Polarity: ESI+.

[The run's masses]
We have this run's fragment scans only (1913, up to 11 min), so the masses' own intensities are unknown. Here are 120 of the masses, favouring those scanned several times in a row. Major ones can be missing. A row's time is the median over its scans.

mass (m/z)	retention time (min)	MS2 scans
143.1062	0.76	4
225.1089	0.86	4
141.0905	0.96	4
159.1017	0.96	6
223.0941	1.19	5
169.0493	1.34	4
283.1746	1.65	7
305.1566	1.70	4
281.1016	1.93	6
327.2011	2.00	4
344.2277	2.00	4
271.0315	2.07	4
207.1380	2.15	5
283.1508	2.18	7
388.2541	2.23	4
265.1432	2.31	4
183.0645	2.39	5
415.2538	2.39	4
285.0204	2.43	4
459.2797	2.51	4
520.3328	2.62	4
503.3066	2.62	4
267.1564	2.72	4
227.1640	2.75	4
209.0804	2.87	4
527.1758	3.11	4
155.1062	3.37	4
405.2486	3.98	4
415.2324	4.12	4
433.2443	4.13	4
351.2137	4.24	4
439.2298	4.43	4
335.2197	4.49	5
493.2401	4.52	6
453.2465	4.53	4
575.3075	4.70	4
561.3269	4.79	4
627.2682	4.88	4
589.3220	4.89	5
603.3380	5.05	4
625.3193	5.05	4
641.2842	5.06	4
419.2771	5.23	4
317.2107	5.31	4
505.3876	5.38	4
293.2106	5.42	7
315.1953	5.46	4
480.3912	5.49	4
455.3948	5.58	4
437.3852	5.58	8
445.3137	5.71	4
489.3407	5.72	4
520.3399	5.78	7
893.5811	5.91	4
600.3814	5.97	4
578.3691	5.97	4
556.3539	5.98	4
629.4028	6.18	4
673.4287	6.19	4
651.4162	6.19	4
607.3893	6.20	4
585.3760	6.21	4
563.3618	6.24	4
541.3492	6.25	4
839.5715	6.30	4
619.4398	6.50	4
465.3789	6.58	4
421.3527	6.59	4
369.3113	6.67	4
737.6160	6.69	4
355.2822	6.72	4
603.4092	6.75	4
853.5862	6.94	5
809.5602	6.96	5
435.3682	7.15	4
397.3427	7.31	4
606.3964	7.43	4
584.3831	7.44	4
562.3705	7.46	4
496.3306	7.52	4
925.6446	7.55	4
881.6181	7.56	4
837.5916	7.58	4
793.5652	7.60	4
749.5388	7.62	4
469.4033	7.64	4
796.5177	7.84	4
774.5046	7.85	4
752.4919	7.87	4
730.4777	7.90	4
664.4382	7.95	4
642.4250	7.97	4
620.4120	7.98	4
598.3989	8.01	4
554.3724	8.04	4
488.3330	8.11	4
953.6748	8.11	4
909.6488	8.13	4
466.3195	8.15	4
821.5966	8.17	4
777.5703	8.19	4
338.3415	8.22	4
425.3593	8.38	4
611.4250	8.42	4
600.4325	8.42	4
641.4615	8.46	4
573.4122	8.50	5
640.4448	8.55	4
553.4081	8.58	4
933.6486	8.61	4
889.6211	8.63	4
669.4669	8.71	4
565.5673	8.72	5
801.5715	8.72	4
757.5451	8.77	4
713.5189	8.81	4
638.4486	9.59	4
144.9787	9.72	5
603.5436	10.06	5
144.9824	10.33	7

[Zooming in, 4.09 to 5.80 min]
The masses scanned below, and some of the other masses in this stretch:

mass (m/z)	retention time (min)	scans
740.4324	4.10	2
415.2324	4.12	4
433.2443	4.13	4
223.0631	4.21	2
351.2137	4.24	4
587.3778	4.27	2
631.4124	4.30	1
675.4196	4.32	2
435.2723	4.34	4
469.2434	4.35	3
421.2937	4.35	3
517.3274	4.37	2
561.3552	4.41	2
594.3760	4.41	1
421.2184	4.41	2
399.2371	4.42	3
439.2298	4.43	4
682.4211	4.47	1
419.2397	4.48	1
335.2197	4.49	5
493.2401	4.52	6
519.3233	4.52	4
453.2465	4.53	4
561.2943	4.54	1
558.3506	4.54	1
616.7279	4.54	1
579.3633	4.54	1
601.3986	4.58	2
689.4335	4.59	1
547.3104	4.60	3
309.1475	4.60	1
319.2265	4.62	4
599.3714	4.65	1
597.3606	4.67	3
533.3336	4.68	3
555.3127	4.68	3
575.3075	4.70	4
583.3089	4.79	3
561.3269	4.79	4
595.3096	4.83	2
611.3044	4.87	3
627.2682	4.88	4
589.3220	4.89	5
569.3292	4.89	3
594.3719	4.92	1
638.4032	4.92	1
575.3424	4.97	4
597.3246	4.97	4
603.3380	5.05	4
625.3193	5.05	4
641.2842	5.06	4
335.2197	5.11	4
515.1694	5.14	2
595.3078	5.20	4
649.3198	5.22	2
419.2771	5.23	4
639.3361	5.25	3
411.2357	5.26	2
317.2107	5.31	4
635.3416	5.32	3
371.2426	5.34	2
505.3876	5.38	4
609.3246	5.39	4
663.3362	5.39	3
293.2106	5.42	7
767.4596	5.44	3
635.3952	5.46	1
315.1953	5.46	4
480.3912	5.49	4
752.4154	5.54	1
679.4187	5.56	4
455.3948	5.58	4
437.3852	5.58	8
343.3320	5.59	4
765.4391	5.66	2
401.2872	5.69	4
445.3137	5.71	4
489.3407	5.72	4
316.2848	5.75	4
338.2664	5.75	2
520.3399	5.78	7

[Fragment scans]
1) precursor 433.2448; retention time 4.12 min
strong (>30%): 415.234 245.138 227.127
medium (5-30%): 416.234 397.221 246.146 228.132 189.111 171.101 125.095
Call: Best ion formula, uncertain: C21H37O9+.
Assigned peaks: 397.221: C21H33O7+ (2 H2O lost); 245.138: C12H21O5+; 227.127: C12H19O4+; 189.111: C9H17O4+; 171.101: C9H15O3+; 125.095: C8H13O+

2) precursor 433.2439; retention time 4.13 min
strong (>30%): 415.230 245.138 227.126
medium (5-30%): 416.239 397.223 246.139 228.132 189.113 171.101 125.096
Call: Best ion formula, uncertain: C21H37O9+.
Assigned peaks: 416.239: C21H36O8+•; 397.223: C21H33O7+ (2 H2O lost); 245.138: C12H21O5+; 171.101: C9H15O3+; 125.096: C8H13O+

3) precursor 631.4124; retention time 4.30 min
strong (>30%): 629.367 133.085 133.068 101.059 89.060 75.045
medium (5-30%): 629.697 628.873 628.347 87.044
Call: By mass alone: 101.059 C5H9O2+, 87.044 C4H7O2+, 75.045 C3H7O2+. No confident formula. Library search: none.

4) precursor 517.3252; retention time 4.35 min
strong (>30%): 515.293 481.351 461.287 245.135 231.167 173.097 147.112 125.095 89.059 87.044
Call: By mass alone: 147.112 C6H15N2O2+, 89.059 C4H9O2+, 87.044 C4H7O2+. Commonly read as 89.059 (polyethylene glycol unit), though other structures fit. No confident formula. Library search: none.

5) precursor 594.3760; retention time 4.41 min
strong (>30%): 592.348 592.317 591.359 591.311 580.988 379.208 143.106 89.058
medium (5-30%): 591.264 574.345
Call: By mass alone: 143.106 C8H15O2+. No confident formula. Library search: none.

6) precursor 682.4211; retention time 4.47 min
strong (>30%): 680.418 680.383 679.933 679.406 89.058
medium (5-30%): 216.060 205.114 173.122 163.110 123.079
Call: Best ion formula, uncertain: C29H64NO16+. This spectrum alone may not be enough to confirm it.

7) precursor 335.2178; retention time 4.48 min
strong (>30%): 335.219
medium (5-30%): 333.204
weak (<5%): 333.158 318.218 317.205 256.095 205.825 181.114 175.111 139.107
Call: Best ion formula, uncertain: C18H32NaO4+. A better scan would help confirm this.

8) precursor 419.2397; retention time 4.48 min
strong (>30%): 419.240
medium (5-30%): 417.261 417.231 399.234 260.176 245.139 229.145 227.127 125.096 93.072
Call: Losses from the precursor: HF to 399.234. No confident formula. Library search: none.

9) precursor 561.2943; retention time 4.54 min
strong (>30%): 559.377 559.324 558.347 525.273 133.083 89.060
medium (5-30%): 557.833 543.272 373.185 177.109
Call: Losses from the precursor: 2 H2O to 525.273. By mass alone: 89.060 C4H9O2+. Commonly read as 89.060 (polyethylene glycol unit), though other structures fit. No confident formula. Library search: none.

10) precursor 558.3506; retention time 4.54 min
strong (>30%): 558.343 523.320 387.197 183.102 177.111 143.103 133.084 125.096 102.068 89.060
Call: By mass alone: 89.060 C4H9O2+. Commonly read as 89.060 (polyethylene glycol unit), though other structures fit. No confident formula. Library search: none.

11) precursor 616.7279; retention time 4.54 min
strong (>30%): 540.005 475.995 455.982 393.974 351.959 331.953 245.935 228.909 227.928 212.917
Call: Reads as inorganic or metal-containing ion.

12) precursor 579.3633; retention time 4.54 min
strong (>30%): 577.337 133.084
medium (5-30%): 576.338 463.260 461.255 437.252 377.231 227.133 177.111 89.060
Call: By mass alone: 89.060 C4H9O2+. Commonly read as 89.060 (polyethylene glycol unit), though other structures fit. No confident formula. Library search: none.

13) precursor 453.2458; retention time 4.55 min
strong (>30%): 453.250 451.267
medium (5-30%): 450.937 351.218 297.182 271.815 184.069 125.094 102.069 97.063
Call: No confident formula. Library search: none.

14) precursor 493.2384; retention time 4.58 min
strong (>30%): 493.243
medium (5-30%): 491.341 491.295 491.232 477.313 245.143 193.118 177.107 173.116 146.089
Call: Best ion formula, uncertain: C24H38NaO9+. Another ion of the same compound would help confirm this.

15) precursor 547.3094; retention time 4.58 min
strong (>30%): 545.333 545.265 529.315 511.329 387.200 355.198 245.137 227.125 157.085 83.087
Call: No confident formula. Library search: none.

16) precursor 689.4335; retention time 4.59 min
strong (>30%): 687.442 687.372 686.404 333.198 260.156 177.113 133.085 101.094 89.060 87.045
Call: Best ion formula, uncertain: C32H65O15+. This spectrum alone may not be enough to confirm it.

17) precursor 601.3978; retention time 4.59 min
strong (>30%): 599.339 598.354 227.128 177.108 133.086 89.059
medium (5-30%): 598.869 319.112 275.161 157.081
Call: By mass alone: 133.086 C6H13O3+, 89.059 C4H9O2+. Commonly read as 133.086 (polyethylene glycol unit), 89.059 (polyethylene glycol unit), though other structures fit. No confident formula. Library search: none.

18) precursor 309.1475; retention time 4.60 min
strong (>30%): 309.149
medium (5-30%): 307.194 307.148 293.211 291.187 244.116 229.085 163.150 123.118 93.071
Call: The ion is C20H21O3+. A better scan would help confirm this.

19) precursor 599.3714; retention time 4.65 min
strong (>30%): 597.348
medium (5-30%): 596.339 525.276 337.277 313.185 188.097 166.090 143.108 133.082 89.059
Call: No confident formula. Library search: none.

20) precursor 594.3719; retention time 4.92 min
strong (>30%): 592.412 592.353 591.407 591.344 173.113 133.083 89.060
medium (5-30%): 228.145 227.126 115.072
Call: By mass alone: 89.060 C4H9O2+. Commonly read as 89.060 (polyethylene glycol unit), though other structures fit. No confident formula. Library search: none.

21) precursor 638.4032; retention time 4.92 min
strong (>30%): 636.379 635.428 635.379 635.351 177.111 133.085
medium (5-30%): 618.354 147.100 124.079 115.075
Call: By mass alone: 115.075 C6H11O2+. No confident formula. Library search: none.

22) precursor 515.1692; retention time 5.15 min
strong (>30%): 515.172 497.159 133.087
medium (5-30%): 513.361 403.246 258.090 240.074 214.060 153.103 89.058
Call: Losses from the precursor: H2O to 497.159. By mass alone: 153.103 C8H13N2O+. No confident formula. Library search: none.

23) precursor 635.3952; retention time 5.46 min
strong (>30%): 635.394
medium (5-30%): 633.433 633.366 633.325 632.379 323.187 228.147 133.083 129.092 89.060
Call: By mass alone: 89.060 C4H9O2+. Commonly read as 89.060 (polyethylene glycol unit), though other structures fit. No confident formula. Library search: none.

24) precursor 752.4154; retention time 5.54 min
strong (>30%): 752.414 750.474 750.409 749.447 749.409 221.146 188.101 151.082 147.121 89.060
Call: By mass alone: 89.060 C4H9O2+. Commonly read as 89.060 (polyethylene glycol unit), though other structures fit. No confident formula. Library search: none.

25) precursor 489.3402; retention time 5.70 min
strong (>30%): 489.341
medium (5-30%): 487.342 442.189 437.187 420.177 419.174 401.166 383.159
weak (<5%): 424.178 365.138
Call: Best ion formula, uncertain: C24H50NaO8+. Another ion of the same compound would help confirm this.

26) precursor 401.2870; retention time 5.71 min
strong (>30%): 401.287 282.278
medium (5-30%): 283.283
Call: Best ion formula, uncertain: C20H42NaO6+. Another ion of the same compound would help confirm this.

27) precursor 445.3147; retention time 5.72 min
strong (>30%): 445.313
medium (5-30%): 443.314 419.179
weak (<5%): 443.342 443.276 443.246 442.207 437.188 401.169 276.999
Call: Best ion formula, uncertain: C22H46NaO7+. Another ion of the same compound would help confirm this.

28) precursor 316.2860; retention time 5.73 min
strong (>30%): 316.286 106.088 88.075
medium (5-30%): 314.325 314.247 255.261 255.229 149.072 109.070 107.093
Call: The ion is C18H38NO3+. A better scan would help confirm this.

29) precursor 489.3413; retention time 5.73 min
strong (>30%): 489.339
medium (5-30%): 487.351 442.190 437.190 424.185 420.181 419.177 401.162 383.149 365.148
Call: Best ion formula, uncertain: C24H50NaO8+. Another ion of the same compound would help confirm this.

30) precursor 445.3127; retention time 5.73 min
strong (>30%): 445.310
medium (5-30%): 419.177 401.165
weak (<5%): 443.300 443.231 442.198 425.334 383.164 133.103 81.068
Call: The ion is C22H46NaO7+. Another ion of the same compound would help confirm this.

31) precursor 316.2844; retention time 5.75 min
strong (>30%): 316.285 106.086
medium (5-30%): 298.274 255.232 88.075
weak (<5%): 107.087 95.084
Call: Likely N,N-bis(2-hydroxyethyl)tetradecanamide, CCCCCCCCCCCCCC(=O)N(CCO)CCO or a close isomer (C18H37NO3, [M+H]+). Class: Fatty Acyls.
Assigned peaks: 316.285: C18H38NO3+ (precursor); 298.274: C18H36NO2+ (H2O lost); 255.232: C16H31O2+ (C2H7NO lost); 106.086: C4H12NO2+; 88.075: C4H10NO+

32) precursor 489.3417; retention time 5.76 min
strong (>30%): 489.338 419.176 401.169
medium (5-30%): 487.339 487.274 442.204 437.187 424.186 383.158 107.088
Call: No confident formula. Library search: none.

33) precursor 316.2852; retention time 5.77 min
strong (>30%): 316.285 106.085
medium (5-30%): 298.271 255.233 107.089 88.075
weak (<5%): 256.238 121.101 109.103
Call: Ion C18H38NO3+, likely [M+H]+ of C18H37NO3; structure open. A better scan would help confirm this.
Ranked candidates for C18H37NO3 [M+H]+: N,N-bis(2-hydroxyethyl)tetradecanamide, CCCCCCCCCCCCCC(=O)N(CCO)CCO 0.38; none of these 0.62
Assigned peaks: 316.285: C18H38NO3+ (precursor); 255.233: C16H31O2+ (C2H7NO lost); 121.101: C9H13+; 106.085: C4H12NO2+; 88.075: C4H10NO+

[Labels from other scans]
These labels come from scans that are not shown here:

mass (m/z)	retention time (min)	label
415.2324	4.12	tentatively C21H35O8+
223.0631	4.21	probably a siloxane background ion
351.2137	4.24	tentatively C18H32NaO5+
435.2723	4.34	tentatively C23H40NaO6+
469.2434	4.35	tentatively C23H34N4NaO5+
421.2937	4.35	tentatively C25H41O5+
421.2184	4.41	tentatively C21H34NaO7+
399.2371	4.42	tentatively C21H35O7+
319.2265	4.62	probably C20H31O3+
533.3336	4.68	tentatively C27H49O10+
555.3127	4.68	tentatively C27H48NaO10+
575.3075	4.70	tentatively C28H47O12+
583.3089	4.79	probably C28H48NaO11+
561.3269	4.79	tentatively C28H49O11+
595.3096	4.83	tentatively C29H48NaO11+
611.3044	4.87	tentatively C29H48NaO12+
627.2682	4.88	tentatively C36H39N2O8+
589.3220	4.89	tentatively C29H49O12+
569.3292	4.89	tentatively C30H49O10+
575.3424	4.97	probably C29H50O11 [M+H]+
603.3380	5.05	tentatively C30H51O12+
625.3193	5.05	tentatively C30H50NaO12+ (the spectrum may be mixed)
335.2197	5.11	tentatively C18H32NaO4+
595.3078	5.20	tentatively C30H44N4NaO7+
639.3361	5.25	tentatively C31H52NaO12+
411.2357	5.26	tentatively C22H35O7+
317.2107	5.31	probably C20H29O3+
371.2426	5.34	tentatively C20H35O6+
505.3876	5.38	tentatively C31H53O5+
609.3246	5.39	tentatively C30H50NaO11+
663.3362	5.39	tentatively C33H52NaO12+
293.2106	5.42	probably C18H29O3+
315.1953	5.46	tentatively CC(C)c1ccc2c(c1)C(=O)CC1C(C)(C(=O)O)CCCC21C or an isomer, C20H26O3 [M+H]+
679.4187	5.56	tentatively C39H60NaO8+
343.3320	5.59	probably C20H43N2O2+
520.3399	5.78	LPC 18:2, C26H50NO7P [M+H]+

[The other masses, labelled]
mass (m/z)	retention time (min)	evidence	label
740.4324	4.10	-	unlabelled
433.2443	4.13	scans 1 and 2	tentatively C21H37O9+
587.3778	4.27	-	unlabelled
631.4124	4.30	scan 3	unlabelled
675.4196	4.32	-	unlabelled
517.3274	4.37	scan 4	unlabelled
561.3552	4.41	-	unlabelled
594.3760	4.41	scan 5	unlabelled
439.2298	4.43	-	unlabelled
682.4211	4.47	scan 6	tentatively C29H64NO16+
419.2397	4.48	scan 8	unlabelled
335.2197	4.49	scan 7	tentatively C18H32NaO4+
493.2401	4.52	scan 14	tentatively C24H38NaO9+
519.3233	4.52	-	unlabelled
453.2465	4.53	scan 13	unlabelled
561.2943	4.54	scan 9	unlabelled
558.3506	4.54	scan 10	unlabelled
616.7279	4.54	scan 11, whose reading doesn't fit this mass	unlabelled
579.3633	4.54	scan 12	unlabelled
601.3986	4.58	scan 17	unlabelled
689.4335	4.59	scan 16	tentatively C32H65O15+
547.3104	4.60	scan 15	unlabelled
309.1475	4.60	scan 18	probably C20H21O3+
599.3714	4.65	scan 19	unlabelled
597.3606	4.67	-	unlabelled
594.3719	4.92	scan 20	unlabelled
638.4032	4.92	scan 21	unlabelled
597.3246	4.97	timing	probably [M+Na]+ of the molecule that gives 575.3424 (C29H50O11)
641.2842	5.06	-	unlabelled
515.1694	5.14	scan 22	unlabelled
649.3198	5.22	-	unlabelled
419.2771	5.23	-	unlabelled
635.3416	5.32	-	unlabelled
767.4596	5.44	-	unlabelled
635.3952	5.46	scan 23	unlabelled
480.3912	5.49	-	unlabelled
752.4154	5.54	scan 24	unlabelled
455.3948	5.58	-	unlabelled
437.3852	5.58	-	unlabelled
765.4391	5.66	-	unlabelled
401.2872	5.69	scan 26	tentatively C20H42NaO6+
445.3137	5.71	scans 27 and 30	tentatively C22H46NaO7+
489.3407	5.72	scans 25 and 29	tentatively C24H50NaO8+
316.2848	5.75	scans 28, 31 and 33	likely N,N-bis(2-hydroxyethyl)tetradecanamide or an isomer, C18H37NO3 [M+H]+, usually a lab contaminant
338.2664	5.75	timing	probably [M+Na]+ of the molecule that gives 316.2848 (likely N,N-bis(2-hydroxyethyl)tetradecanamide or an isomer), usually a lab contaminant

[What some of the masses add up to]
- At 4.97 min, 2 masses probably come from one molecule, C29H50O11: 575.3424 [M+H]+ and 597.3246 [M+Na]+.
- At 5.75 min, 2 masses probably come from one molecule, likely N,N-bis(2-hydroxyethyl)tetradecanamide or an isomer (C18H37NO3), usually a lab contaminant: 316.2848 [M+H]+ and 338.2664 [M+Na]+.